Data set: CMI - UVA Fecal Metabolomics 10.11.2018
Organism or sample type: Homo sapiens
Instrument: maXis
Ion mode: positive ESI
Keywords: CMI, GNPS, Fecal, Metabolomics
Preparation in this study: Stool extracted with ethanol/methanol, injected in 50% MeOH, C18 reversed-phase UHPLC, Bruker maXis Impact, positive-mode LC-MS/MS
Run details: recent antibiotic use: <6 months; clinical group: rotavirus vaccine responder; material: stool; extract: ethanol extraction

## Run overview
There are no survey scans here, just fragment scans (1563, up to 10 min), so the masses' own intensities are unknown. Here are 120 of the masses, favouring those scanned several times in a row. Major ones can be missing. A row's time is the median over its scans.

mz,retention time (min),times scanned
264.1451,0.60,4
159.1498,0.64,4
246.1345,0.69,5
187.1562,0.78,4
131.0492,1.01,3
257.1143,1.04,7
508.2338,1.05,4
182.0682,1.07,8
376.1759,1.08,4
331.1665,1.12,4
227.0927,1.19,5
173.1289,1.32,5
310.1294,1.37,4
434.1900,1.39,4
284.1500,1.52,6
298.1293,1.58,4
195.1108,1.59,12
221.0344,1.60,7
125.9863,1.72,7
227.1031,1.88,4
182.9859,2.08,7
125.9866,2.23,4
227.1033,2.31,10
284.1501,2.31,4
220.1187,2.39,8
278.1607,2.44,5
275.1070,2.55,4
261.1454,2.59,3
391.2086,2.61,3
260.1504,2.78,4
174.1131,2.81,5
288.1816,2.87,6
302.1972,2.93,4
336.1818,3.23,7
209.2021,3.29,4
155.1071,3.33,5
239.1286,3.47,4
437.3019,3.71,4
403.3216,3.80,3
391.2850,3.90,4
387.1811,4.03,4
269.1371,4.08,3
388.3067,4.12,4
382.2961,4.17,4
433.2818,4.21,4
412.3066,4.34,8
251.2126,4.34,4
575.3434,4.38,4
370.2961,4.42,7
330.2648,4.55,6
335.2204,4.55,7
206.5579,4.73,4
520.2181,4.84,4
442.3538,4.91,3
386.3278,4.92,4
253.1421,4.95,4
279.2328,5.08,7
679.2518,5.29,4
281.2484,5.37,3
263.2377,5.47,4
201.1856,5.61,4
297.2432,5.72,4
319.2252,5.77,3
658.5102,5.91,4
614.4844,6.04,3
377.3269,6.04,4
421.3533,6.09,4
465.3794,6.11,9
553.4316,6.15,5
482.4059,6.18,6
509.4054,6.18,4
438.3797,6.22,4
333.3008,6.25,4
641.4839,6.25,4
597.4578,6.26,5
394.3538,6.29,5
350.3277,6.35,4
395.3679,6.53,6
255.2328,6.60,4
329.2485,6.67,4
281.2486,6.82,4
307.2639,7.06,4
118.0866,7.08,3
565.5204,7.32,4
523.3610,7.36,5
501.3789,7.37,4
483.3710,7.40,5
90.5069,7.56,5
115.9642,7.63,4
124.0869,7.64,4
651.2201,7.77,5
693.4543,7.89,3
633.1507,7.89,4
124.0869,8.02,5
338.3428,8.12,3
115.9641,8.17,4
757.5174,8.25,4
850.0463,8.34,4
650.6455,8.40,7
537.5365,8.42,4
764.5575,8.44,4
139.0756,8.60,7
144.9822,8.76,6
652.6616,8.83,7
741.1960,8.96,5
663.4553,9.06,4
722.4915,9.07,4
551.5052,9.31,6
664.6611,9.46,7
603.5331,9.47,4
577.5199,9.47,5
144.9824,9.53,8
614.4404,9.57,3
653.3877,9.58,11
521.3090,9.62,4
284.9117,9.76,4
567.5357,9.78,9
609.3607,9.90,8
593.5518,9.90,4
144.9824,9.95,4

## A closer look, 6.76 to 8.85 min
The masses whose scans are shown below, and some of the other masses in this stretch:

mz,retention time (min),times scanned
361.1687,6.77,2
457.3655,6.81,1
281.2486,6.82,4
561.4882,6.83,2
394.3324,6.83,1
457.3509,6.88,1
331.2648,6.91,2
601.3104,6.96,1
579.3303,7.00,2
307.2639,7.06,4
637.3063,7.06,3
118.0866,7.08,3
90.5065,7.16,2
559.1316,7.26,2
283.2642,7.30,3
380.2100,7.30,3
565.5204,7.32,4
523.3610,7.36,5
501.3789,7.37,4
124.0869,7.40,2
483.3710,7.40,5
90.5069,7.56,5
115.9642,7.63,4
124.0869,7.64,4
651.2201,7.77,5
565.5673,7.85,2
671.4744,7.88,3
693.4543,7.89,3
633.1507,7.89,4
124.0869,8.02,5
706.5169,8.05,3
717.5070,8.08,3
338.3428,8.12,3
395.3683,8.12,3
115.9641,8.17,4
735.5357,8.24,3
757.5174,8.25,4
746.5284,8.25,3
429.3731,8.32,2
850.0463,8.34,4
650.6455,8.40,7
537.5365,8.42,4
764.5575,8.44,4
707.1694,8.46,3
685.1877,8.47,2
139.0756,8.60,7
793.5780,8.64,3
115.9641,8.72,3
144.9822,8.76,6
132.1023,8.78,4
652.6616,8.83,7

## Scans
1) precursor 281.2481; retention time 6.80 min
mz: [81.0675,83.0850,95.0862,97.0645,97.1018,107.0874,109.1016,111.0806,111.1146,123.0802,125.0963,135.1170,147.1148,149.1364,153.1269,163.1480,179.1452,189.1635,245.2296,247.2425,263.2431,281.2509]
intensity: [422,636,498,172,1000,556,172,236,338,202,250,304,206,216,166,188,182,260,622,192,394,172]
Composition C18H33O2+; not identified further.

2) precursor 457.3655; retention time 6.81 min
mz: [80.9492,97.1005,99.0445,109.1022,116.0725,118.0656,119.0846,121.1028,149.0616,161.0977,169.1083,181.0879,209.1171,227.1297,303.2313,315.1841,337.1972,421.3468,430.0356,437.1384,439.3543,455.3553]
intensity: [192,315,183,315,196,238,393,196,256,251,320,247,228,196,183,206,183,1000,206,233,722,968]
Mass differences fit H2O to 439.3543. By mass alone: 169.1083 C7H13N4O+, 118.0656 C8H8N+, 99.0445 C5H7O2+. No formula scored well. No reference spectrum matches.

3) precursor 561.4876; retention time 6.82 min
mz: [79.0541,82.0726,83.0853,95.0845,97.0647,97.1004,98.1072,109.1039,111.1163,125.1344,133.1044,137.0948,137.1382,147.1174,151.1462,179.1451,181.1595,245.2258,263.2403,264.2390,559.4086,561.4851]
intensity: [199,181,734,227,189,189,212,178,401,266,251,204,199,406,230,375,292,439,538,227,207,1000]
Composition C36H65O4+; not identified further. This scan alone may not settle the call.

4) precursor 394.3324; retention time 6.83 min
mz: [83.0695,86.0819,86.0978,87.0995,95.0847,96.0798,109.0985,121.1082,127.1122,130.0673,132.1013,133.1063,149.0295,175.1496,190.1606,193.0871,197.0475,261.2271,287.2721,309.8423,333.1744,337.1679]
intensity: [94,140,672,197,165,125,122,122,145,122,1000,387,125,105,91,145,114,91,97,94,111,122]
Likely the lipid FA 18:2 amide of leucine (C24H43NO3, [M+H]+).

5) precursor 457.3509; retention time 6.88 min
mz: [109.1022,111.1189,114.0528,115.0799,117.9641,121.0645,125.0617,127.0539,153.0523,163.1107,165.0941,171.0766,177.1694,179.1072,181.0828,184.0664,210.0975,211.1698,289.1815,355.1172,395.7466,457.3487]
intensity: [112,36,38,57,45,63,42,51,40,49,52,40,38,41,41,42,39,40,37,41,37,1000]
By mass alone: 171.0766 C7H11N2O3+, 127.0539 C10H7+. No formula scored well. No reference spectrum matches.

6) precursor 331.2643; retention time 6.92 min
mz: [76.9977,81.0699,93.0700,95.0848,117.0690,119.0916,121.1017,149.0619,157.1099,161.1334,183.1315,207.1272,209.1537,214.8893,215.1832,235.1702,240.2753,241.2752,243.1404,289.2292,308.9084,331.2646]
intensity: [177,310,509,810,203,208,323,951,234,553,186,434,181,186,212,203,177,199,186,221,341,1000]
Best ion formula, uncertain: C22H35O2+. Much of the strong signal is not assigned to this ion.

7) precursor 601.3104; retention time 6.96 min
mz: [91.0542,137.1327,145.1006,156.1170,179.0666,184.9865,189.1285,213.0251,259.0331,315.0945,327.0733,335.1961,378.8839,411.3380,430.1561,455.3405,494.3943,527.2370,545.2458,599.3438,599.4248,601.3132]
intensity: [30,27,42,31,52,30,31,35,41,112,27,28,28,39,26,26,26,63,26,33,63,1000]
Mass differences fit C4H8 to 545.2458. By mass alone: 137.1327 C10H17+, 91.0542 C7H7+. Commonly read as 91.0542 (benzyl or tropylium), though other structures fit. No formula scored well. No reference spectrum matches.

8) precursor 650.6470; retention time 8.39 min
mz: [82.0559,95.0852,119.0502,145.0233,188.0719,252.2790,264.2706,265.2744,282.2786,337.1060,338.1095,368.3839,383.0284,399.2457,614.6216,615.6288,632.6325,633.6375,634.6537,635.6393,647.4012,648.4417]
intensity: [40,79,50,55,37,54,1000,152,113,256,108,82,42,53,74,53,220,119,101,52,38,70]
Cer 18:1;O2/24:0, C42H83NO3, [M+H]+; ceramide by its class-specific fragments.
Peak formulas, by exact mass:
- 95.0852 = C7H11+
- 119.0502 = C8H7O+
- 282.2786 = C18H36NO+
- 614.6216 = C42H80NO+
- 632.6325 = C42H82NO2+

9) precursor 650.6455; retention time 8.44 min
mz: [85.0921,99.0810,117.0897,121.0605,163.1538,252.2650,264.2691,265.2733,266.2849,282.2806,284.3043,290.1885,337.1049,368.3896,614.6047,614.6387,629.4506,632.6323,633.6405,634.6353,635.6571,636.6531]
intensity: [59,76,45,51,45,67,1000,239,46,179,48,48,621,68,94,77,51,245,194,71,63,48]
Level 3: Cer 18:1;O2/24:0 | C42H83NO3 | [M+H]+.
Peak formulas, by exact mass:
- 99.0810 = C6H11O+
- 264.2691 = C18H34N+
- 266.2849 = C18H36N+
- 282.2806 = C18H36NO+
- 368.3896 = C24H50NO+
- 632.6323 = C42H82NO2+

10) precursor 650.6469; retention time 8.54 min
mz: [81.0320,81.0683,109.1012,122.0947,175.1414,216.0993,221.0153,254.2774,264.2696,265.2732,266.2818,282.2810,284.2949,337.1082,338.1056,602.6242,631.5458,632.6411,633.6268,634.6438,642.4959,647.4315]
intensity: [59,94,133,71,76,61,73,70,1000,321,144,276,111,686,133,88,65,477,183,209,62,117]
Level 3: Cer 18:1;O2/24:0 | C42H83NO3 | [M+H]+.
Peak formulas, by exact mass:
- 109.1012 = C8H13+
- 264.2696 = C18H34N+
- 284.2949 = C18H38NO+
- 602.6242 = C41H80NO+

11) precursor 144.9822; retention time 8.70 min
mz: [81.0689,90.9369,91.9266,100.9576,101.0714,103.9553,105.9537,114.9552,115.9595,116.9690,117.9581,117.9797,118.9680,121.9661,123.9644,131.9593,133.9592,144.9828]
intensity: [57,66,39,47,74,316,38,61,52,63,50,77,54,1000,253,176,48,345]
Reads as inorganic or metal-containing ion. Confidence 0.80.

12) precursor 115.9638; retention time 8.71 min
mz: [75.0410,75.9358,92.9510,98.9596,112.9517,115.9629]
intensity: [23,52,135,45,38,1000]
Reads as inorganic or metal-containing ion. Confidence 0.65.

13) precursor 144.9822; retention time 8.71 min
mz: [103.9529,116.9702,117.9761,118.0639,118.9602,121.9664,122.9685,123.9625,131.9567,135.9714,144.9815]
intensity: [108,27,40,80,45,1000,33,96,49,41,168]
Reads as inorganic or metal-containing ion. Confidence 0.80.

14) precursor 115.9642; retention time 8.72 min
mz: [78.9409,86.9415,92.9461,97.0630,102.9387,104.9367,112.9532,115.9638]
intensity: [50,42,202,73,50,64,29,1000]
Reads as inorganic or metal-containing ion. Confidence 0.65.

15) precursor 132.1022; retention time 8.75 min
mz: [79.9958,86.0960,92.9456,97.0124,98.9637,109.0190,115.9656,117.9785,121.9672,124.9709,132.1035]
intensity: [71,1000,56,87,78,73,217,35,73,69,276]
[M+H]+ of C6H13NO2; a weak lead is Leucine, CC(C)CC(N)C(=O)O or something close to it. Confidence 0.51. Class: Carboxylic acids and derivatives.
Peak formulas, by exact mass:
- 86.0960 = C5H12N+
- 132.1035 = C6H14NO2+ (precursor)

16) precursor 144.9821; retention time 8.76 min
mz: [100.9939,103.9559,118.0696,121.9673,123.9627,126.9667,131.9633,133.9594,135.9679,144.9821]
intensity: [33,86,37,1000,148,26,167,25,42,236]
Reads as inorganic or metal-containing ion. Confidence 0.80.

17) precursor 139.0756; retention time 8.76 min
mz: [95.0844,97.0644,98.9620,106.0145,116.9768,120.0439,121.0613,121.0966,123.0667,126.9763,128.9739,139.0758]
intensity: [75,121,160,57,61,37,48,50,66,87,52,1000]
Likely formula C8H10O2 ([M+H]+, ion C8H11O2+).

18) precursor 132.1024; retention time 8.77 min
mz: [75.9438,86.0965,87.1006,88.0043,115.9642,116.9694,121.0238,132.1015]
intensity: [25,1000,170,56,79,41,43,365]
[M+H]+ of C6H13NO2; a weak lead is Leucine, CC(C)CC(N)C(=O)O or something close to it. Confidence 0.52. Class: Carboxylic acids and derivatives.
Peak formulas, by exact mass:
- 86.0965 = C5H12N+
- 132.1015 = C6H14NO2+ (precursor)

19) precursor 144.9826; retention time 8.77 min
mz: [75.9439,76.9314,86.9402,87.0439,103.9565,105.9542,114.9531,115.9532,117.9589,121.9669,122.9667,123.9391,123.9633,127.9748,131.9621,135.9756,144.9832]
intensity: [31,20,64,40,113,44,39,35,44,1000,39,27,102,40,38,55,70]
Reads as inorganic or metal-containing ion. Confidence 0.80.

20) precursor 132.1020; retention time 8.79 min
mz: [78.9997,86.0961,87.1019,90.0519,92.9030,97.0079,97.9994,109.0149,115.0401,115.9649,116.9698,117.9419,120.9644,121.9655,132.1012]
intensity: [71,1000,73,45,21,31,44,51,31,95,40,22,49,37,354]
[M+H]+ of C6H13NO2; a weak lead is Leucine, CC(C)CC(N)C(=O)O or something close to it. Confidence 0.51. Class: Carboxylic acids and derivatives.
Peak formulas, by exact mass:
- 86.0961 = C5H12N+
- 132.1012 = C6H14NO2+ (precursor)

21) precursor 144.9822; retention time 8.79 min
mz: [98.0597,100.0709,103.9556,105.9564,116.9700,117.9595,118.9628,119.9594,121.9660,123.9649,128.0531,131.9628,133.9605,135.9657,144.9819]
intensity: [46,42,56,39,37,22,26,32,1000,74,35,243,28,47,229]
Reads as inorganic or metal-containing ion. Confidence 0.80.

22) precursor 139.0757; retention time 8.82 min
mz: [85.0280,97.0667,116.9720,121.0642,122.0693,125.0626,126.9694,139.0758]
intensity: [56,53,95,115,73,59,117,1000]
Likely formula C8H10O2 ([M+H]+, ion C8H11O2+).

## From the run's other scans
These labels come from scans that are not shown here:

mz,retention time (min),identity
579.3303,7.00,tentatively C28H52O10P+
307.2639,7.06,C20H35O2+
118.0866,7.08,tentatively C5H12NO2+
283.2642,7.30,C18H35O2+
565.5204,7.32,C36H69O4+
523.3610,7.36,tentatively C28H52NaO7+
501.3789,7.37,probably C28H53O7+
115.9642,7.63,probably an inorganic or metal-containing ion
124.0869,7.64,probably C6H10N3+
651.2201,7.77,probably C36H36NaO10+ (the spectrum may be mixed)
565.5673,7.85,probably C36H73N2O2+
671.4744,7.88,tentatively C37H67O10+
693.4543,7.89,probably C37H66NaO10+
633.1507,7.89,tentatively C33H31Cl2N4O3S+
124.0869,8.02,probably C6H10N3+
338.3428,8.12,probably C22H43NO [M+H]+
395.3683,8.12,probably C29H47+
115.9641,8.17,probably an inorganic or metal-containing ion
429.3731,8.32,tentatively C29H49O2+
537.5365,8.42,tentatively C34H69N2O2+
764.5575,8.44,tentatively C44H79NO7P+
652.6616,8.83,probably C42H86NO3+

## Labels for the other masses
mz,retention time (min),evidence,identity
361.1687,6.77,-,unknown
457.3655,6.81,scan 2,unknown
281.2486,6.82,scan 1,probably C18H33O2+
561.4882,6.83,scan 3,probably C36H65O4+
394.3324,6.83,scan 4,"likely FA 18:2 amide of leucine, C24H43NO3 [M+H]+"
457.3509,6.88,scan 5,unknown
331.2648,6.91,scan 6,tentatively C22H35O2+ (the spectrum may be mixed)
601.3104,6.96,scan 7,unknown
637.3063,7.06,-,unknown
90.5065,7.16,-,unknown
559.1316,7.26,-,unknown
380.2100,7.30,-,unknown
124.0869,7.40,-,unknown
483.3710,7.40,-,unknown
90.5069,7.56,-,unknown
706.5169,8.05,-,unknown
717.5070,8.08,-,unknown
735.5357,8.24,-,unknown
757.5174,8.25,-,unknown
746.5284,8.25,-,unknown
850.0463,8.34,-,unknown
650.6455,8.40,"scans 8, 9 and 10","Cer 18:1;O2/24:0, C42H83NO3 [M+H]+"
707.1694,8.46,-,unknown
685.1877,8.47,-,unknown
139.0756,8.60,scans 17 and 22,probably C8H10O2 [M+H]+
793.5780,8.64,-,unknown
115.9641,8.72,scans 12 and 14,probably an inorganic or metal-containing ion
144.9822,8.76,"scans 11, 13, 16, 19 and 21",probably an inorganic or metal-containing ion
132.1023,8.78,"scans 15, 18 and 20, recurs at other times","tentatively Leucine or an isomer, C6H13NO2 [M+H]+ (perhaps background, or a peak's tail)"